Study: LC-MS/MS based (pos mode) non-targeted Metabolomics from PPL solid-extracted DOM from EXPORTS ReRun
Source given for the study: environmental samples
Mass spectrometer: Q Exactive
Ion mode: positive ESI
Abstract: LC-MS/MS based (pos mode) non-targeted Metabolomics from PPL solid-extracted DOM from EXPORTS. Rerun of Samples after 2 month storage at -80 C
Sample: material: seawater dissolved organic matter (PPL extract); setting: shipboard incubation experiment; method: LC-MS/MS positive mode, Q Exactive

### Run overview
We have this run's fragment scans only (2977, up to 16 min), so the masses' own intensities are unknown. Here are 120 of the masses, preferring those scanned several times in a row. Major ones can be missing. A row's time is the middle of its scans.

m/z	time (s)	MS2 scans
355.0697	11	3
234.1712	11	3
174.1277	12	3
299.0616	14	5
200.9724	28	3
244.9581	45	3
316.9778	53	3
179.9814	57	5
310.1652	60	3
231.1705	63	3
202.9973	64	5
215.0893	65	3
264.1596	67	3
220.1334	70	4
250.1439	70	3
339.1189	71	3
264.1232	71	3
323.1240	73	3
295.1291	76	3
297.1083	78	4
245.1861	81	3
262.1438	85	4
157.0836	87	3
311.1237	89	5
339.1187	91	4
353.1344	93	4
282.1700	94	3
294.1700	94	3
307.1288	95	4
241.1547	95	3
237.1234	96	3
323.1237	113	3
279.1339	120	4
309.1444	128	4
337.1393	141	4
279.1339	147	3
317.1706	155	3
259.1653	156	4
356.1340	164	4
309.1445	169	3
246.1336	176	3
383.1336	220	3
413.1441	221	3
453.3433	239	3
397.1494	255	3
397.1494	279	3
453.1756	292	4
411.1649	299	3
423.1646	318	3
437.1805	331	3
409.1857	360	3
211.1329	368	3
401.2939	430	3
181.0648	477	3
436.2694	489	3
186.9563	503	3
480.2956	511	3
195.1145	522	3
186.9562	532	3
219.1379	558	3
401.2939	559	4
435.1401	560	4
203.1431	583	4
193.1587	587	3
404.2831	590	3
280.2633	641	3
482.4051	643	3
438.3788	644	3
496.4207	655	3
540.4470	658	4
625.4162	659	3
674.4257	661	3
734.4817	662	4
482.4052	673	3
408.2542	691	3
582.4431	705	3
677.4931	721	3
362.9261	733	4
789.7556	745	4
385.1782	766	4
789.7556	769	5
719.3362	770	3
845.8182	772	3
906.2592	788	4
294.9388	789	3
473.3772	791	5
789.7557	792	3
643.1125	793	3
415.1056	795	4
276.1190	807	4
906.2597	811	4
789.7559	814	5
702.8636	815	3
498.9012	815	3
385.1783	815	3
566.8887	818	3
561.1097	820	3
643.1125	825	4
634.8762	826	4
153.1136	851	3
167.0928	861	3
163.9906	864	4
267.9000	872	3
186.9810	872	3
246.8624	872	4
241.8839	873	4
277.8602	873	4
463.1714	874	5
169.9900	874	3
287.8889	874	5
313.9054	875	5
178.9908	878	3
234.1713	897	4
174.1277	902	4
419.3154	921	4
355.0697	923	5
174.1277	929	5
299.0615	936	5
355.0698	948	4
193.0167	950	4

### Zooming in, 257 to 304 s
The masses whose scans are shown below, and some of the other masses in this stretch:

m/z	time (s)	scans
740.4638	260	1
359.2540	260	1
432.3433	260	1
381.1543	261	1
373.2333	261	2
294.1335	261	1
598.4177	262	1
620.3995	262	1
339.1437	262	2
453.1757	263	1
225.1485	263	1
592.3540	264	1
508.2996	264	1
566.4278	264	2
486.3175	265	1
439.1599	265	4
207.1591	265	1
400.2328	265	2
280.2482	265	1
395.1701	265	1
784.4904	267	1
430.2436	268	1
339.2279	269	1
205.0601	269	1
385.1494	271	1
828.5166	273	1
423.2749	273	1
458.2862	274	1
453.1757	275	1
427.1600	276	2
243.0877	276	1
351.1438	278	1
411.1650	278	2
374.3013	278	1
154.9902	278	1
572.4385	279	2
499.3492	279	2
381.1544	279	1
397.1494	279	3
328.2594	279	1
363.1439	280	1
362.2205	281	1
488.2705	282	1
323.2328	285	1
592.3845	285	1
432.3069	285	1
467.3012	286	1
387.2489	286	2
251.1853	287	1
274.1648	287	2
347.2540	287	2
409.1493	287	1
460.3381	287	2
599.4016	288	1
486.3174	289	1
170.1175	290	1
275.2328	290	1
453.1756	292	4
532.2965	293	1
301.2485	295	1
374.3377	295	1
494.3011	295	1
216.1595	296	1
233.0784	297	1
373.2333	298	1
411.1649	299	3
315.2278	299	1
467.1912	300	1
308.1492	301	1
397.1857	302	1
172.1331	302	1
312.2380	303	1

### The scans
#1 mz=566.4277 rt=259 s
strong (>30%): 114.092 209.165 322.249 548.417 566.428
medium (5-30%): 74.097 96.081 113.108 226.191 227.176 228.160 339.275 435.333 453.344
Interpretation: [M+H]+ of C30H55N5O5; best candidate, uncertain: O=C1CCCCCNC(=O)CCCCCNC(=O)CCCCCNC(=O)CCCCCNC(=O)CCCCCN1. Confidence 0.58.
Annotated peaks:
  566.428 C30H56N5O5+ (precursor)
  548.417 C30H54N5O4+ loss of H2O
  453.344 C24H45N4O4+
  435.333 C24H43N4O3+
  339.275 C18H35N4O2+
  322.249 C18H32N3O2+
  228.160 C12H22NO3+
  227.176 C12H23N2O2+
  226.191 C12H24N3O+
  209.165 C12H21N2O+
  114.092 C6H12NO+
  113.108 C6H13N2+
  96.081 C6H10N+
  74.097 C4H12N+
Possible structures for C30H55N5O5 [M+H]+ (probability):
  O=C1CCCCCNC(=O)CCCCCNC(=O)CCCCCNC(=O)CCCCCNC(=O)CCCCCN1, p=58%
  not listed, p=42%

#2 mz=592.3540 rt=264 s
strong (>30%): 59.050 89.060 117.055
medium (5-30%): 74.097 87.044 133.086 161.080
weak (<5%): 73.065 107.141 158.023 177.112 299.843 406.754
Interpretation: [M+NH4]+ of C25H50O14; best candidate, uncertain: COC(=O)COCCOCCOCCOCCOCCOCCOCCOCCOCCOCCOCCO. Confidence 0.65. Class: Carboxylic acids and derivatives.
Annotated peaks:
  161.080 C7H13O4+
  133.086 C6H13O3+
  117.055 C5H9O3+
  89.060 C4H9O2+
  87.044 C4H7O2+
  59.050 C3H7O+
Possible structures for C25H50O14 [M+NH4]+ (probability):
  COC(=O)COCCOCCOCCOCCOCCOCCOCCOCCOCCOCCOCCO, p=65%
  O=C(O)CCOCCOCCOCCOCCOCCOCCOCCOCCOCCOCCOCCO, p=6%
  not listed, p=29%

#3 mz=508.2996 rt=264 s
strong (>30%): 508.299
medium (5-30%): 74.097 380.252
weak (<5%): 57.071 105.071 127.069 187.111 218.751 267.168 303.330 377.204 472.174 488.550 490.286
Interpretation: Likely formula C24H43N3O7 ([M+Na]+, ion C24H43N3NaO7+). Another ion of the same compound would help confirm this. Confidence 0.83.
Annotated peaks:
  508.299 C24H43N3NaO7+ (precursor)
  380.252 C18H35N3NaO4+
  377.204 C18H30N2NaO5+
  267.168 C12H24N2NaO3+
  187.111 C13H15O+
  105.071 C8H9+
  74.097 C4H12N+
  57.071 C4H9+

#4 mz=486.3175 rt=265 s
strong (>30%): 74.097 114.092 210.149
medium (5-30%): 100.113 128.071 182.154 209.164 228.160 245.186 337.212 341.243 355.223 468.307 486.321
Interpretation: Appears at about the same time as scan 3, and together they fit one molecule, C24H43N3O7, as [M+Na]+ there and [M+H]+ here. Tentatively O=C(O)CCCCCNC(=O)CCCCCNC(=O)CCCCCNC(=O)CCCCC(=O)O or a related isomer (C24H43N3O7, [M+H]+). Confidence 0.51.
Annotated peaks:
  486.321 C24H44N3O7+ (precursor)
  468.307 C24H42N3O6+ loss of H2O
  355.223 C18H31N2O5+
  341.243 C18H33N2O4+
  337.212 C18H29N2O4+
  245.186 C12H25N2O3+
  228.160 C12H22NO3+
  210.149 C12H20NO2+
  182.154 C11H20NO+
  128.071 C6H10NO2+
  114.092 C6H12NO+
  100.113 C6H14N+
  74.097 C4H12N+
Possible structures for C24H43N3O7 [M+H]+ (probability):
  O=C(O)CCCCCNC(=O)CCCCCNC(=O)CCCCCNC(=O)CCCCC(=O)O, p=18%
  not listed, p=82%

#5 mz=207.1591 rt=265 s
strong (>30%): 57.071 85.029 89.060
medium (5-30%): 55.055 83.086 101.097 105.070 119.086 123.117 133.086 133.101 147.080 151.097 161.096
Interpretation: [M+H]+ of C10H22O4; probably Triethylene glycol monobutyl ether, CCCCOCCOCCOCCO or a near isomer. Confidence 0.74.
Annotated peaks:
  151.097 C6H15O4+ loss of C4H8
  133.086 C6H13O3+ loss of C4H10O
  123.117 C9H15+
  119.086 C9H11+
  105.070 C8H9+
  101.097 C6H13O+
  89.060 C4H9O2+
  85.029 C4H5O2+
  83.086 C6H11+
  57.071 C4H9+
  55.055 C4H7+
Possible structures for C10H22O4 [M+H]+ (probability):
  Triethylene glycol monobutyl ether, CCCCOCCOCCOCCO, p=49%
  not listed, p=51%

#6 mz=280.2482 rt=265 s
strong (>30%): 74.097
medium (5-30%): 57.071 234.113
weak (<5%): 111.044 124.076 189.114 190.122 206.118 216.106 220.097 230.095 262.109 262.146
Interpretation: Tentative composition C14H34NO4+. Another ion of the same compound would help confirm this. Confidence 0.63.
Annotated peaks:
  74.097 C4H12N+
  57.071 C4H9+

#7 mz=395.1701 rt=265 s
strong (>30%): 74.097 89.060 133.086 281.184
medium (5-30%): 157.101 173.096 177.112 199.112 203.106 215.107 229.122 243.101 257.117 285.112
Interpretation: Likely formula C20H26O8 ([M+H]+, ion C20H27O8+). Confidence 0.96.
Annotated peaks:
  285.112 C17H17O4+
  243.101 C15H15O3+
  229.122 C15H17O2+
  215.107 C14H15O2+
  203.106 C13H15O2+
  199.112 C14H15O+
  177.112 C8H17O4+
  173.096 C12H13O+
  157.101 C12H13+
  133.086 C6H13O3+
  89.060 C4H9O2+

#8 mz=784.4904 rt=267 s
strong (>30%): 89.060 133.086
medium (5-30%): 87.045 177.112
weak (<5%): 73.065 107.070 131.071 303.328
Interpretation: [M+NH4]+ of C34H70O18, probably HO-PEG17-OH, OCCOCCOCCOCCOCCOCCOCCOCCOCCOCCOCCOCCOCCOCCOCCOCCOCCO. Confidence 0.87. Class: Organooxygen compounds.
Annotated peaks:
  177.112 C8H17O4+
  133.086 C6H13O3+
  89.060 C4H9O2+
  87.045 C4H7O2+
Possible structures for C34H70O18 [M+NH4]+ (probability):
  HO-PEG17-OH, OCCOCCOCCOCCOCCOCCOCCOCCOCCOCCOCCOCCOCCOCCOCCOCCOCCO, p=87%
  not listed, p=13%

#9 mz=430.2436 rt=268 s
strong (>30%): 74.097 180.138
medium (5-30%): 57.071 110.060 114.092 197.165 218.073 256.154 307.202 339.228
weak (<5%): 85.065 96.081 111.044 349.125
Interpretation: Tentative composition C21H36NO8+. The call may need more than this one scan. Confidence 0.57.
Annotated peaks:
  256.154 C13H22NO4+
  180.138 C11H18NO+
  114.092 C6H12NO+
  110.060 C6H8NO+
  85.065 C5H9O+
  74.097 C4H12N+
  57.071 C4H9+
Possible structures for C21H35NO8 [M+H]+ (probability):
  COC(=O)CCC(=O)OCCN1C(C)(C)CC(OC(=O)CCC(=O)OC)CC1(C)C, p=17%
  CC1(C)CC(OC(=O)CCCC(=O)O)CC(C)(C)N1CCOC(=O)CCCC(=O)O (in silico), p=5%
  not listed, p=78%

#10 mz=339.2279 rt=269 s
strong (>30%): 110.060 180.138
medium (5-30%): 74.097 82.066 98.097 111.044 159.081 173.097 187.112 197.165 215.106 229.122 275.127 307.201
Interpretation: Likely formula C18H30N2O4 ([M+H]+, ion C18H31N2O4+). Confidence 0.83.
Annotated peaks:
  229.122 C15H17O2+
  197.165 C11H21N2O+
  180.138 C11H18NO+
  173.097 C12H13O+
  159.081 C11H11O+
  111.044 C6H7O2+
  110.060 C6H8NO+
  98.097 C6H12N+
  82.066 C5H8N+
  74.097 C4H12N+

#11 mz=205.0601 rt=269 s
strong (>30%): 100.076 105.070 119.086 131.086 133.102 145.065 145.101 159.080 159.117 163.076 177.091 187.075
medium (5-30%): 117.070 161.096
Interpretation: Tentative composition C6H15NaO4P+. Another ion of the same compound would help confirm this. Much of the strong signal is not assigned to this ion.

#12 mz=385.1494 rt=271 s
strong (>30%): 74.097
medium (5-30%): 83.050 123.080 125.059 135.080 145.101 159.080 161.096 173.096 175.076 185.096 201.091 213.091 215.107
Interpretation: Tentative composition C18H25O9+. Confidence 0.54.
Annotated peaks:
  215.107 C14H15O2+
  201.091 C13H13O2+
  185.096 C13H13O+
  175.076 C11H11O2+
  173.096 C12H13O+
  161.096 C11H13O+
  159.080 C11H11O+
  145.101 C11H13+
  135.080 C9H11O+
  125.059 C7H9O2+
  123.080 C8H11O+
  83.050 C5H7O+

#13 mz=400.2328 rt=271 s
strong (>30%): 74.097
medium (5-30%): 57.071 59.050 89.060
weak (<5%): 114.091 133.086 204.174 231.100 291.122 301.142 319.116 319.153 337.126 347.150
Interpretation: Tentative composition C20H34NO7+. A better scan would help confirm this. Confidence 0.78.
Annotated peaks:
  89.060 C4H9O2+
  59.050 C3H7O+
  57.071 C4H9+

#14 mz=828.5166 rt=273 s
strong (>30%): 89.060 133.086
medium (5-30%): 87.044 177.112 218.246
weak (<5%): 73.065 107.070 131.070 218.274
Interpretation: [M+NH4]+ of C36H74O19; best candidate, uncertain: OCCOCCOCCOCCOCCOCCOCCOCCOCCOCCOCCOCCOCCOCCOCCOCCOCCOCCO. Confidence 0.70. Class: Organooxygen compounds.
Annotated peaks:
  177.112 C8H17O4+
  133.086 C6H13O3+
  89.060 C4H9O2+
  87.044 C4H7O2+
Possible structures for C36H74O19 [M+NH4]+ (probability):
  OCCOCCOCCOCCOCCOCCOCCOCCOCCOCCOCCOCCOCCOCCOCCOCCOCCOCCO, p=70%
  not listed, p=30%

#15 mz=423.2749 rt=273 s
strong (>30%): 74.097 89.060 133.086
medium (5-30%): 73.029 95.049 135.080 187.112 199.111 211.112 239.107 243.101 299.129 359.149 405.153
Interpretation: By mass alone: 135.080 C9H11O+, 133.086 C6H13O3+, 95.049 C6H7O+, 89.060 C4H9O2+, 74.097 C4H12N+. No confident formula. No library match.

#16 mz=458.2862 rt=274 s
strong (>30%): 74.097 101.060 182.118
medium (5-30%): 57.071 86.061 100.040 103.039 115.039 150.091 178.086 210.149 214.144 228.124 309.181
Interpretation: Tentative composition C22H40N3O7+. Another ion of the same compound would help confirm this. Confidence 0.65.
Annotated peaks:
  309.181 C16H25N2O4+
  228.124 C11H18NO4+
  214.144 C11H20NO3+
  210.149 C12H20NO2+
  182.118 C10H16NO2+
  178.086 C10H12NO2+
  150.091 C9H12NO+
  115.039 C5H7O3+
  103.039 C4H7O3+
  101.060 C5H9O2+
  100.040 C4H6NO2+
  86.061 C4H8NO+
  74.097 C4H12N+
  57.071 C4H9+

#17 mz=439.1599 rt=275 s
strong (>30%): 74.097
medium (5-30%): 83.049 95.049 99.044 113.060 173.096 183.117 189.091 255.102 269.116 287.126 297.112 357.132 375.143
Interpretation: Tentative composition C21H27O10+.

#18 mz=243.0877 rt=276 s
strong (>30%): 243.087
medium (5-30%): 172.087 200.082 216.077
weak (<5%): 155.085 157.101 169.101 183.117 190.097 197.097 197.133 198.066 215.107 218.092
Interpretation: [M+H]+ of C12H10N4O2; best candidate, uncertain: lumichrome, Cc1cc2nc3[nH]c(=O)[nH]c(=O)c3nc2cc1C. Confidence 0.67. Class: Pteridines and derivatives.
Annotated peaks:
  243.087 C12H11N4O2+ (precursor)
  216.077 C11H10N3O2+ loss of HCN
  200.082 C11H10N3O+ loss of HNCO
  198.066 C11H8N3O+ loss of CH3NO
  172.087 C10H10N3+ loss of C2HNO2
Possible structures for C12H10N4O2 [M+H]+ (probability):
  lumichrome, Cc1cc2nc3[nH]c(=O)[nH]c(=O)c3nc2cc1C, p=67%
  8,9-dimethyl-1H-pyrimido[5,4-c]cinnoline-2,4-dione, Cc1cc2nnc3c(=O)[nH]c(=O)[nH]c3c2cc1C, p=7%
  not listed, p=26%

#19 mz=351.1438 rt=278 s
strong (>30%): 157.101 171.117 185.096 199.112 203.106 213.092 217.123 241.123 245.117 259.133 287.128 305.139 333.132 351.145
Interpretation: Likely formula C18H22O7 ([M+H]+, ion C18H23O7+). Confidence 0.85.
Annotated peaks:
  351.145 C18H23O7+ (precursor)
  305.139 C17H21O5+ loss of CH2O2
  287.128 C17H19O4+ loss of CH2O2 + H2O
  259.133 C16H19O3+ loss of C2H4O4
  245.117 C15H17O3+
  241.123 C16H17O2+
  217.123 C14H17O2+
  213.092 C14H13O2+
  203.106 C13H15O2+
  199.112 C14H15O+
  185.096 C13H13O+
  171.117 C13H15+
  157.101 C12H13+

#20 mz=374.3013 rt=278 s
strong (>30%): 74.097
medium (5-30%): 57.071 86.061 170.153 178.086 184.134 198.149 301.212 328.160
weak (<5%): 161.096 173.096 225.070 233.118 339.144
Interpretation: By mass alone: 86.061 C4H8NO+, 74.097 C4H12N+. Formula candidates: C19H40N3O4+, score 0.18. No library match.

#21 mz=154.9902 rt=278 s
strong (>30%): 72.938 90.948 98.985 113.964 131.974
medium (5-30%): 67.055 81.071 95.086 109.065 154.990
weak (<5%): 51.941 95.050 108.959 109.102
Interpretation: Reads as inorganic or metal-containing ion. Confidence 0.80.

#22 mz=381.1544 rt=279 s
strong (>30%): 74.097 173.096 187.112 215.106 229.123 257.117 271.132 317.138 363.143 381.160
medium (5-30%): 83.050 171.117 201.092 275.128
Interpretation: Likely formula C19H24O8 ([M+H]+, ion C19H25O8+). Confidence 0.97.
Annotated peaks:
  381.160 C19H25O8+ (precursor)
  275.128 C16H19O4+
  229.123 C15H17O2+
  201.092 C13H13O2+
  187.112 C13H15O+
  173.096 C12H13O+
  171.117 C13H15+
  83.050 C5H7O+

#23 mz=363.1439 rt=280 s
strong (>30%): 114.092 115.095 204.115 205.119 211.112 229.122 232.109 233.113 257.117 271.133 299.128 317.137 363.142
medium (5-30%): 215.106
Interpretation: Comes out with scan 22, and together they fit one molecule, C19H24O8, as [M+H]+ there and [M+H-H2O]+ here. Without that clue: Neutral losses: CH2O2 + H2O to 299.128. By mass alone: 114.092 C6H12NO+. No confident formula. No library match.

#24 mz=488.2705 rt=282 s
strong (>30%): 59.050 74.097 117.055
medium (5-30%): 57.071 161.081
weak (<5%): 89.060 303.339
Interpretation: Tentative composition C20H42NO12+. Confidence 0.72.
Annotated peaks:
  161.081 C7H13O4+
  117.055 C5H9O3+
  59.050 C3H7O+
  57.071 C4H9+

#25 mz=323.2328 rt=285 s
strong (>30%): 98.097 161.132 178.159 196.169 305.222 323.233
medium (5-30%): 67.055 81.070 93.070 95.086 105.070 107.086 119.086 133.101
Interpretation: Tentative composition C18H31N2O3+. Confidence 0.67.
Annotated peaks:
  323.233 C18H31N2O3+ (precursor)
  305.222 C18H29N2O2+ loss of H2O
  196.169 C12H22NO+
  178.159 C12H20N+
  161.132 C12H17+
  133.101 C10H13+
  119.086 C9H11+
  107.086 C8H11+
  105.070 C8H9+
  98.097 C6H12N+
  95.086 C7H11+
  93.070 C7H9+
  81.070 C6H9+
  67.055 C5H7+

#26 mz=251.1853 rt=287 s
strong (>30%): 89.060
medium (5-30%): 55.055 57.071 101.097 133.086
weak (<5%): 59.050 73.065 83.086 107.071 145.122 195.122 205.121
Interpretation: Tetraethyleneglycol monobutyl ether, C12H26O5, [M+H]+, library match (level 2). SMILES C(COCCO)OCCOCCOCCCC.
Annotated peaks:
  195.122 C8H19O5+ loss of C4H8
  145.122 C8H17O2+
  133.086 C6H13O3+
  107.071 C4H11O3+
  101.097 C6H13O+
  89.060 C4H9O2+
  83.086 C6H11+
  73.065 C4H9O+
  59.050 C3H7O+
  57.071 C4H9+
  55.055 C4H7+

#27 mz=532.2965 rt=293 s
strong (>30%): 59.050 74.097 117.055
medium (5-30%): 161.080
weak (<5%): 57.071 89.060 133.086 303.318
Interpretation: Tentative composition C22H46NO13+. Confidence 0.76. Class: Carboxylic acids and derivatives.
Annotated peaks:
  161.080 C7H13O4+
  117.055 C5H9O3+
  59.050 C3H7O+
  57.071 C4H9+

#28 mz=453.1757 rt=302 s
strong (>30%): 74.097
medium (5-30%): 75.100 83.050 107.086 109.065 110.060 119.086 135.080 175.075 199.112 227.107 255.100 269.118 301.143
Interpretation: Tentative composition C22H29O10+. Another ion of the same compound would help confirm this. Much of the strong signal is not assigned to this ion.

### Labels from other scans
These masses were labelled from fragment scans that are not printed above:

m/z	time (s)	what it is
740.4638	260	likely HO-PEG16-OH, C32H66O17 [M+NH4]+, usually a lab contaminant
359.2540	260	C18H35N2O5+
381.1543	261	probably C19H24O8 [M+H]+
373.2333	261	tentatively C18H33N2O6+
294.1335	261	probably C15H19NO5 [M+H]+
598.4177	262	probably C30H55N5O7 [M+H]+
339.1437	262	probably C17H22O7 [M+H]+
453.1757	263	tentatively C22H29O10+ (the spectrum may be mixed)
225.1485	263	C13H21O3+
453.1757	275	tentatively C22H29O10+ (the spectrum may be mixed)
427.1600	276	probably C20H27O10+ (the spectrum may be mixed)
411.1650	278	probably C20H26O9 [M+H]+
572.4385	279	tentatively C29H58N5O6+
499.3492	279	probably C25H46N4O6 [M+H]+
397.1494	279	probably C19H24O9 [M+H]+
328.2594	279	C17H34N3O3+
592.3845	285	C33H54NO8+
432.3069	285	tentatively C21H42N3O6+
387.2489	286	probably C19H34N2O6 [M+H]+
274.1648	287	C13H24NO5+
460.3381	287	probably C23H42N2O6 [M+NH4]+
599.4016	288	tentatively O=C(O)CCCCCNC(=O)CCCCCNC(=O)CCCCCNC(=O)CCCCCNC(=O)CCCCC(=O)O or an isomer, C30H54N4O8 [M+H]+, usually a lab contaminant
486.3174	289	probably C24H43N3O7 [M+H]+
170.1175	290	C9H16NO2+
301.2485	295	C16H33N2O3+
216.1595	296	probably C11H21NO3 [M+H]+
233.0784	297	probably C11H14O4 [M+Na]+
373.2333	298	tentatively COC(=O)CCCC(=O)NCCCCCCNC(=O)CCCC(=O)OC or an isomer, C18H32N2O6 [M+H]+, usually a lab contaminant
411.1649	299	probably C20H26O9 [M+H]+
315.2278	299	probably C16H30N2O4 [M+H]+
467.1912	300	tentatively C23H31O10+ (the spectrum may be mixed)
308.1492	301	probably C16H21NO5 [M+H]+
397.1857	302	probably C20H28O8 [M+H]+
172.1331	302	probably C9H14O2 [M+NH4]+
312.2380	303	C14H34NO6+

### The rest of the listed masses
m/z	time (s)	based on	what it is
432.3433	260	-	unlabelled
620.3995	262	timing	probably [M+Na]+ of the molecule that gives 598.4177 (C30H55N5O7)
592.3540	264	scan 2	tentatively COC(=O)COCCOCCOCCOCCOCCOCCOCCOCCOCCOCCOCCO, C25H50O14 [M+NH4]+, usually a lab contaminant
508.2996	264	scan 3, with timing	probably [M+Na]+ of the molecule that gives 486.3175 (C24H43N3O7), usually a lab contaminant
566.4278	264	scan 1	tentatively O=C1CCCCCNC(=O)CCCCCNC(=O)CCCCCNC(=O)CCCCCNC(=O)CCCCCN1, C30H55N5O5 [M+H]+, usually a lab contaminant
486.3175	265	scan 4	tentatively O=C(O)CCCCCNC(=O)CCCCCNC(=O)CCCCCNC(=O)CCCCC(=O)O or an isomer, C24H43N3O7 [M+H]+, usually a lab contaminant
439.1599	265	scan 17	tentatively C21H27O10+
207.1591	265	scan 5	likely Triethylene glycol monobutyl ether or an isomer, C10H22O4 [M+H]+, usually a lab contaminant
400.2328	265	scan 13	tentatively C20H34NO7+
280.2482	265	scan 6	tentatively C14H34NO4+
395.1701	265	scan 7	probably C20H26O8 [M+H]+
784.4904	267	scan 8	likely HO-PEG17-OH, C34H70O18 [M+NH4]+, usually a lab contaminant
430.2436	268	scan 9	tentatively C21H36NO8+
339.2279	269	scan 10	probably C18H30N2O4 [M+H]+
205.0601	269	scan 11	tentatively C6H15NaO4P+ (the spectrum may be mixed)
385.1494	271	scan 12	tentatively C18H25O9+
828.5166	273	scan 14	tentatively OCCOCCOCCOCCOCCOCCOCCOCCOCCOCCOCCOCCOCCOCCOCCOCCOCCOCCO, C36H74O19 [M+NH4]+, usually a lab contaminant
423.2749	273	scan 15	unlabelled
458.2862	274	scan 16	tentatively C22H40N3O7+
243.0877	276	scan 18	tentatively lumichrome, C12H10N4O2 [M+H]+
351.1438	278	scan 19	probably C18H22O7 [M+H]+
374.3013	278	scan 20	unlabelled
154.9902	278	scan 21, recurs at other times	probably an inorganic or metal-containing ion (perhaps background, or a peak's tail)
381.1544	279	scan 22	probably C19H24O8 [M+H]+
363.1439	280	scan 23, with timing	probably [M+H-H2O]+ of the molecule that gives 381.1544 (C19H24O8)
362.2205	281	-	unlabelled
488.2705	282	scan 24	tentatively C20H42NO12+
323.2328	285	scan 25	tentatively C18H31N2O3+
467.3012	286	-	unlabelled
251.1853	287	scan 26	putatively Tetraethyleneglycol monobutyl ether, C12H26O5 [M+H]+, usually a lab contaminant
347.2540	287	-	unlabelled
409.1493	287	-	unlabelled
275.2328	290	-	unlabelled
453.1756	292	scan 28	tentatively C22H29O10+ (the spectrum may be mixed)
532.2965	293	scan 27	tentatively C22H46NO13+
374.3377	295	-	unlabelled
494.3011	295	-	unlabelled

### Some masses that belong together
- At 262 s, 2 masses probably come from one molecule, C30H55N5O7: 598.4177 [M+H]+ and 620.3995 [M+Na]+.
- At 265 s, 2 masses probably come from one molecule, tentatively O=C(O)CCCCCNC(=O)CCCCCNC(=O)CCCCCNC(=O)CCCCC(=O)O or an isomer (C24H43N3O7), usually a lab contaminant: 486.3175 [M+H]+ and 508.2996 [M+Na]+.
- At 279 s, 2 masses probably come from one molecule, C19H24O8: 381.1544 [M+H]+ and 363.1439 [M+H-H2O]+.